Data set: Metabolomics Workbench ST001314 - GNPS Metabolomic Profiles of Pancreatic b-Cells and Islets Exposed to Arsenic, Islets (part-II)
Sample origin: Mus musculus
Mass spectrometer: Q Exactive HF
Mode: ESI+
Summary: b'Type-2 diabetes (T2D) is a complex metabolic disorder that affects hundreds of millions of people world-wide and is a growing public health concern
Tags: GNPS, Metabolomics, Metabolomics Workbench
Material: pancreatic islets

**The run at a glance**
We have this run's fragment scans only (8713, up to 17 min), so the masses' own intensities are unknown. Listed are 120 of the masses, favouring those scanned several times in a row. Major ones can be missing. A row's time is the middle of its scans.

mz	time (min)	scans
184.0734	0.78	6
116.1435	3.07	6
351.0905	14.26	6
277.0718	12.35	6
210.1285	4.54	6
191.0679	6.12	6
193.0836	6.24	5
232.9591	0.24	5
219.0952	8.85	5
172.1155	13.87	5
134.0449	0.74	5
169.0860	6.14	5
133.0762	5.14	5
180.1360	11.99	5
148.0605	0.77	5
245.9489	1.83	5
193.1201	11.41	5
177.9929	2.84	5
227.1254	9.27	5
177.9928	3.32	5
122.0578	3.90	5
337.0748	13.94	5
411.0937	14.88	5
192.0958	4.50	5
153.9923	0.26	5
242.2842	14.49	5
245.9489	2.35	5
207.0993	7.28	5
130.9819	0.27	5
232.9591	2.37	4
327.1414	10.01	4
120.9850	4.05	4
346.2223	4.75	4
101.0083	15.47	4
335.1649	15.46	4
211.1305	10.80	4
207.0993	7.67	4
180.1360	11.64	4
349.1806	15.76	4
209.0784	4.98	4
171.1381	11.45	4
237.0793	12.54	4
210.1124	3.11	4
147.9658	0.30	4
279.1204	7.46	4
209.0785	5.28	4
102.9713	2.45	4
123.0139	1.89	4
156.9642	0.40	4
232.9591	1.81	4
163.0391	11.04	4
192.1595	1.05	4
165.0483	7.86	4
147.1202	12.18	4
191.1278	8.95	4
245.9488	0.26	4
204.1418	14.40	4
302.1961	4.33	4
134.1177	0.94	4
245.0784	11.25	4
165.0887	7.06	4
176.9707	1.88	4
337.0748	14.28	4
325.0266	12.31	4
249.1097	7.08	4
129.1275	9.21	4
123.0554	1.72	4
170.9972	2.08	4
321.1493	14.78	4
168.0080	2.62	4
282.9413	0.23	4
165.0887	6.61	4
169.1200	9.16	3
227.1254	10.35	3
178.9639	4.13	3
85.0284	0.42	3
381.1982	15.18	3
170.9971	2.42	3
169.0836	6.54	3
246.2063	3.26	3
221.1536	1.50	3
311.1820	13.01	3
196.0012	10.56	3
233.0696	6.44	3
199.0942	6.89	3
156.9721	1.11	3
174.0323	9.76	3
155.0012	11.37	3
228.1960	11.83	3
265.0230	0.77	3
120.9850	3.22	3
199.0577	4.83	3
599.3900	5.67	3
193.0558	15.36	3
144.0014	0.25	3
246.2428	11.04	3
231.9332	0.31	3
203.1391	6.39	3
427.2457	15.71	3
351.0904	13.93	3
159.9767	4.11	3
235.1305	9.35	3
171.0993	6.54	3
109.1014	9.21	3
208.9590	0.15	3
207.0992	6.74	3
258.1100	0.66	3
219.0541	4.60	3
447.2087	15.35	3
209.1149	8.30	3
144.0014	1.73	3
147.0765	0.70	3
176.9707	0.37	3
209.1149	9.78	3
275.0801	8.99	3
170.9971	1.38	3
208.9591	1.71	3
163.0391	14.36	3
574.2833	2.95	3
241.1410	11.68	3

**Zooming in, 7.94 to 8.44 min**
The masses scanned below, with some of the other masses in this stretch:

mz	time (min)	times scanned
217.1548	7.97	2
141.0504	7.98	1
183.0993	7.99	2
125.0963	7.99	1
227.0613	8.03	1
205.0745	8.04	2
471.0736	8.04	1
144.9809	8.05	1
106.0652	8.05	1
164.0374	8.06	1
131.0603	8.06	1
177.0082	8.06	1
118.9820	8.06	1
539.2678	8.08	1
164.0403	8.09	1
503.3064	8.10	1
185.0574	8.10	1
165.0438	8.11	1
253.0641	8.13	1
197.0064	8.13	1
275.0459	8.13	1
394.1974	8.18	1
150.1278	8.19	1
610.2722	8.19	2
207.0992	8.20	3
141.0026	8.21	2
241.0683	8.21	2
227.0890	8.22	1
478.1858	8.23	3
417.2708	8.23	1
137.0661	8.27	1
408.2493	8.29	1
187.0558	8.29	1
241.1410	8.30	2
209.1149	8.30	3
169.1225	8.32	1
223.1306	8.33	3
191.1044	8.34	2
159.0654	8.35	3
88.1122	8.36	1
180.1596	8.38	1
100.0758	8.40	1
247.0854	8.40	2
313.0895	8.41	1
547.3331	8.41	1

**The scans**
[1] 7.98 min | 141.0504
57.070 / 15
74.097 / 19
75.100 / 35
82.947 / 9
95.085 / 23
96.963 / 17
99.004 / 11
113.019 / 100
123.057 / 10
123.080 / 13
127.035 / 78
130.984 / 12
Neutral losses: C2H4 to 113.019, C3H6 to 99.004. No formula scored well. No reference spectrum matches.

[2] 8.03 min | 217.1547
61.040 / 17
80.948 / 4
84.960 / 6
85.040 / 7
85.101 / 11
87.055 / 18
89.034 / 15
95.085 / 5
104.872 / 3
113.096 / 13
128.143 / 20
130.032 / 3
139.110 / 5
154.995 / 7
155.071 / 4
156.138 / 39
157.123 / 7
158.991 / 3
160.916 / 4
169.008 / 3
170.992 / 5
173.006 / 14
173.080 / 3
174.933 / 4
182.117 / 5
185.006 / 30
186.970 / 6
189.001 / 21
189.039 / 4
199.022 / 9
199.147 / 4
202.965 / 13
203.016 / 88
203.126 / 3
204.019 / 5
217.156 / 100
Ion formula probably C10H21N2O3+.

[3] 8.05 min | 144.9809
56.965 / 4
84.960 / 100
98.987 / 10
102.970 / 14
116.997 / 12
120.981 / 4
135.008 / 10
Likely inorganic or metal-containing ion.

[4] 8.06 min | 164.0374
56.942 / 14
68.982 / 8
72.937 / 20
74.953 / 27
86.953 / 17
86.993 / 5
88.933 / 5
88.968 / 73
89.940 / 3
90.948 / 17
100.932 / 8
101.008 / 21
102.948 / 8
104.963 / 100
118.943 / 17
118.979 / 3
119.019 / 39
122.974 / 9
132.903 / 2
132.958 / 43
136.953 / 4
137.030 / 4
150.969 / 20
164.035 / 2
Likely metal adduct ion.

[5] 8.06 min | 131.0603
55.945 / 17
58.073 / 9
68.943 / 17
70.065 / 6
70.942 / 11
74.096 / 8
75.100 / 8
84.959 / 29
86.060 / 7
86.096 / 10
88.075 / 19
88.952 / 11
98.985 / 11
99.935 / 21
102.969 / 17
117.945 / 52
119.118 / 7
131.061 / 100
No formula scored well. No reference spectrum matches.

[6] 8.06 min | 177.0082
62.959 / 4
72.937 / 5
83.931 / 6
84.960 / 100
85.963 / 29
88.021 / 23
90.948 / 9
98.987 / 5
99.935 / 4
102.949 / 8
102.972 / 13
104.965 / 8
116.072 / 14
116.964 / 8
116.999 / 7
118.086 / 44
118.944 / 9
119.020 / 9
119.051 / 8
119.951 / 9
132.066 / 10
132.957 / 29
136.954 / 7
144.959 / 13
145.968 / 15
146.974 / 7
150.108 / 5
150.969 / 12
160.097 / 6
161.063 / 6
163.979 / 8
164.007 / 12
Likely inorganic or metal-containing ion.

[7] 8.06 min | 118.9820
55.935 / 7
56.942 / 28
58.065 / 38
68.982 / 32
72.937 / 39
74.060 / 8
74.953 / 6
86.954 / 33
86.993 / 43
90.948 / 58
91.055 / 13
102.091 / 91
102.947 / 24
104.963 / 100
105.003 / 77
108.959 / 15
Likely inorganic or metal-containing ion.

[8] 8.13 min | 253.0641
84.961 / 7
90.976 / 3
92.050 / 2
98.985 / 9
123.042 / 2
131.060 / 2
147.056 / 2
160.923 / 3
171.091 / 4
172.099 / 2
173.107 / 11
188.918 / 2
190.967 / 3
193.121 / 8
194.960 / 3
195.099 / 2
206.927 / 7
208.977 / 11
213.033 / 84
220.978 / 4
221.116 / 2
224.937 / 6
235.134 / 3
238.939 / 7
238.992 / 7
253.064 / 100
Ion formula probably C11H13N2O3S+.
Peaks:
- 171.091 C11H11N2+ loss of H2O3S
- 173.107 C11H13N2+ loss of SO3
- 213.033 C8H9N2O3S+ loss of C3H4
- 253.064 precursor

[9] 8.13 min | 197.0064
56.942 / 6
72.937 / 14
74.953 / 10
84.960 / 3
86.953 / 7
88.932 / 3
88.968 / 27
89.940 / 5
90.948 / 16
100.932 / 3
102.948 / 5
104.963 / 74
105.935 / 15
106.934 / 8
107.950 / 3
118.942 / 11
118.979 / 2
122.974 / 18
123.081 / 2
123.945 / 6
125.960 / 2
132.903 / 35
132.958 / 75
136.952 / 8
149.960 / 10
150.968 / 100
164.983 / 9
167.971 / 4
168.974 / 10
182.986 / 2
Likely inorganic or metal-containing ion.

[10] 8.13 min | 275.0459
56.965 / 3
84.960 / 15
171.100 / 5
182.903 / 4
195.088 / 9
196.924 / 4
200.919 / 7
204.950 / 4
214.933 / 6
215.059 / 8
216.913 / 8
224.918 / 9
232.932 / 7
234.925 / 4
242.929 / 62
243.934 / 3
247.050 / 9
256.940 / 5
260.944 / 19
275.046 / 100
Likely inorganic or metal-containing ion.

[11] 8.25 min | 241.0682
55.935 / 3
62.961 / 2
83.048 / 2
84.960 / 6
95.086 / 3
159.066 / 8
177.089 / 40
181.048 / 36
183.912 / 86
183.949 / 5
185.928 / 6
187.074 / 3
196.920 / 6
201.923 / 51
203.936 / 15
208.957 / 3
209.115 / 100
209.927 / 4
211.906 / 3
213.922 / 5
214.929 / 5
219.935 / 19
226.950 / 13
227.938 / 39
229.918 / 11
Ion formula C9H14NaO6+; adduct and structure open. Much of the strong signal is not assigned to this ion.

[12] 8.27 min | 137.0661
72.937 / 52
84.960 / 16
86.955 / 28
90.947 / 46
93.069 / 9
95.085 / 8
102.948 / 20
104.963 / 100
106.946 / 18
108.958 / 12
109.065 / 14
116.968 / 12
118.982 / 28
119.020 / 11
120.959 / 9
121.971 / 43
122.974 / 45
Likely inorganic or metal-containing ion.

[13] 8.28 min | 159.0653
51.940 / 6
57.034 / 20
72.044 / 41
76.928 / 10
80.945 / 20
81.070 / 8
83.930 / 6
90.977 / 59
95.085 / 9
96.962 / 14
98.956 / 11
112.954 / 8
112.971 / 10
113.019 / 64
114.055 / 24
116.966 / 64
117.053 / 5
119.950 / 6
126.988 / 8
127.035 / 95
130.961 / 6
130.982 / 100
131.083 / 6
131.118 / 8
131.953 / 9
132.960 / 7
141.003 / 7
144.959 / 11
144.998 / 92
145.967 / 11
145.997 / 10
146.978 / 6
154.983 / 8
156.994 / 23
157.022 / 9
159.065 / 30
Ion formula probably C7H11O4+. The call may need more than this one scan. Much of the strong signal is not assigned to this ion.

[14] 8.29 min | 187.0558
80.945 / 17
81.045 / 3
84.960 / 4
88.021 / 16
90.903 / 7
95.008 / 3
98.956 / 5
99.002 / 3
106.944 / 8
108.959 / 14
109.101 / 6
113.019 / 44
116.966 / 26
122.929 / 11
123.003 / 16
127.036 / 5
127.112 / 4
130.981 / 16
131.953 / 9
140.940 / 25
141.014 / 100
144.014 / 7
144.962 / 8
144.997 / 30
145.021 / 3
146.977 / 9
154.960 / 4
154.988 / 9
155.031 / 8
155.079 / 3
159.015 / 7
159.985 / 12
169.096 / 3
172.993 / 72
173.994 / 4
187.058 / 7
Neutral losses: C2H6O to 141.014. No formula scored well. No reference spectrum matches.

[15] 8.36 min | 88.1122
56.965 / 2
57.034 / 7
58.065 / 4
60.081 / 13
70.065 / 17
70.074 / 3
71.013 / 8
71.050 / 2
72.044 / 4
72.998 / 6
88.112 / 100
Likely formula C5H13N ([M+H]+, ion C5H14N+).

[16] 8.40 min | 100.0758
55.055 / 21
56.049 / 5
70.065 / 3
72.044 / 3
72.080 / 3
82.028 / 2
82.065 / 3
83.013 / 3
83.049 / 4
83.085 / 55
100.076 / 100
Ion formula C5H10NO+; adduct and structure open.

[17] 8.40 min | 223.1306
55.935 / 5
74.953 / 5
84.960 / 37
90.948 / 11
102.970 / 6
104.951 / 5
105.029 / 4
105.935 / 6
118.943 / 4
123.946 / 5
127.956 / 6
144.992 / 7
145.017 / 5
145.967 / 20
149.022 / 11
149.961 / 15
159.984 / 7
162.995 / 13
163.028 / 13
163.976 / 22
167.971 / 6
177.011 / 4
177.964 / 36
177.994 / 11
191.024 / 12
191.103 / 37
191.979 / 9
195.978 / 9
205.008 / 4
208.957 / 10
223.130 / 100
Ion formula probably C11H20NaO3+. A better scan would help confirm this. Much of the strong signal is not assigned to this ion.

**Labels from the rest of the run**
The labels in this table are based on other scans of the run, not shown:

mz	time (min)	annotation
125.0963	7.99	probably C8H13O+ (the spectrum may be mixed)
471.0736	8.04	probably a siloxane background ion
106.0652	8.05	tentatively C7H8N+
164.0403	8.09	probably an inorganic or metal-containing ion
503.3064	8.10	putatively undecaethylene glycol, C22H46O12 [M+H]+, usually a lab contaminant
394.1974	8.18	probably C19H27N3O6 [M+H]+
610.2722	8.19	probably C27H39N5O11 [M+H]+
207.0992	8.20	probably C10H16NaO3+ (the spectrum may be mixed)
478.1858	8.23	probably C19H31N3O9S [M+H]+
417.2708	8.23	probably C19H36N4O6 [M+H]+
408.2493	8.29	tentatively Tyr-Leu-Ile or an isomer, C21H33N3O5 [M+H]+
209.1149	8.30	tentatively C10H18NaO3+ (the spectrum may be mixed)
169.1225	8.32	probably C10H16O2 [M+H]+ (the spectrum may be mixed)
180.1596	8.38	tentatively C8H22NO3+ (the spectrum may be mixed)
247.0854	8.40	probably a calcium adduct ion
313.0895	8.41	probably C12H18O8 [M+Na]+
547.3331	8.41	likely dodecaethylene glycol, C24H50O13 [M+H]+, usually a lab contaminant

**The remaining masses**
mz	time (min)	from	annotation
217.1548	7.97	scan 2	tentatively C10H21N2O3+
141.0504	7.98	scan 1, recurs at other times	unlabelled (perhaps background, or a peak's tail)
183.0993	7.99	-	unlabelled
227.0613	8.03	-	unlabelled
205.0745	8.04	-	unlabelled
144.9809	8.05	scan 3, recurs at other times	probably an inorganic or metal-containing ion (perhaps background, or a peak's tail)
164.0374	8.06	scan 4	probably a metal adduct ion
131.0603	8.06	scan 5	unlabelled
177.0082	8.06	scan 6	probably an inorganic or metal-containing ion
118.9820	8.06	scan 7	probably an inorganic or metal-containing ion
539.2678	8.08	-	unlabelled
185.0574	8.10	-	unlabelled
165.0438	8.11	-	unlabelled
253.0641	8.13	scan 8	tentatively C11H13N2O3S+
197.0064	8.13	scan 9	probably an inorganic or metal-containing ion
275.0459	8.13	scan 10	probably an inorganic or metal-containing ion
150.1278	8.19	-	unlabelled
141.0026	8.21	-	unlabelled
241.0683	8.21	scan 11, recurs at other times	probably C9H14NaO6+ (the spectrum may be mixed) (perhaps background, or a peak's tail)
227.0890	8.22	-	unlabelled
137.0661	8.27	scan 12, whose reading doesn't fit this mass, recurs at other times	unlabelled (perhaps background, or a peak's tail)
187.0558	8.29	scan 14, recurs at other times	unlabelled (perhaps background, or a peak's tail)
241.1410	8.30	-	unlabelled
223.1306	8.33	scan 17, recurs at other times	tentatively C11H20NaO3+ (the spectrum may be mixed) (perhaps background, or a peak's tail)
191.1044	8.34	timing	probably [M+Na]+ of the molecule that gives 169.1225 (C10H16O2)
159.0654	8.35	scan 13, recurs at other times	tentatively C7H11O4+ (the spectrum may be mixed) (perhaps background, or a peak's tail)
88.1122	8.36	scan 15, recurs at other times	probably C5H13N [M+H]+ (perhaps background, or a peak's tail)
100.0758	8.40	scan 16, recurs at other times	probably C5H10NO+ (perhaps background, or a peak's tail)

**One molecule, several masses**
- At 8.32 min, 2 masses probably come from one molecule, C10H16O2: 169.1225 [M+H]+ and 191.1044 [M+Na]+.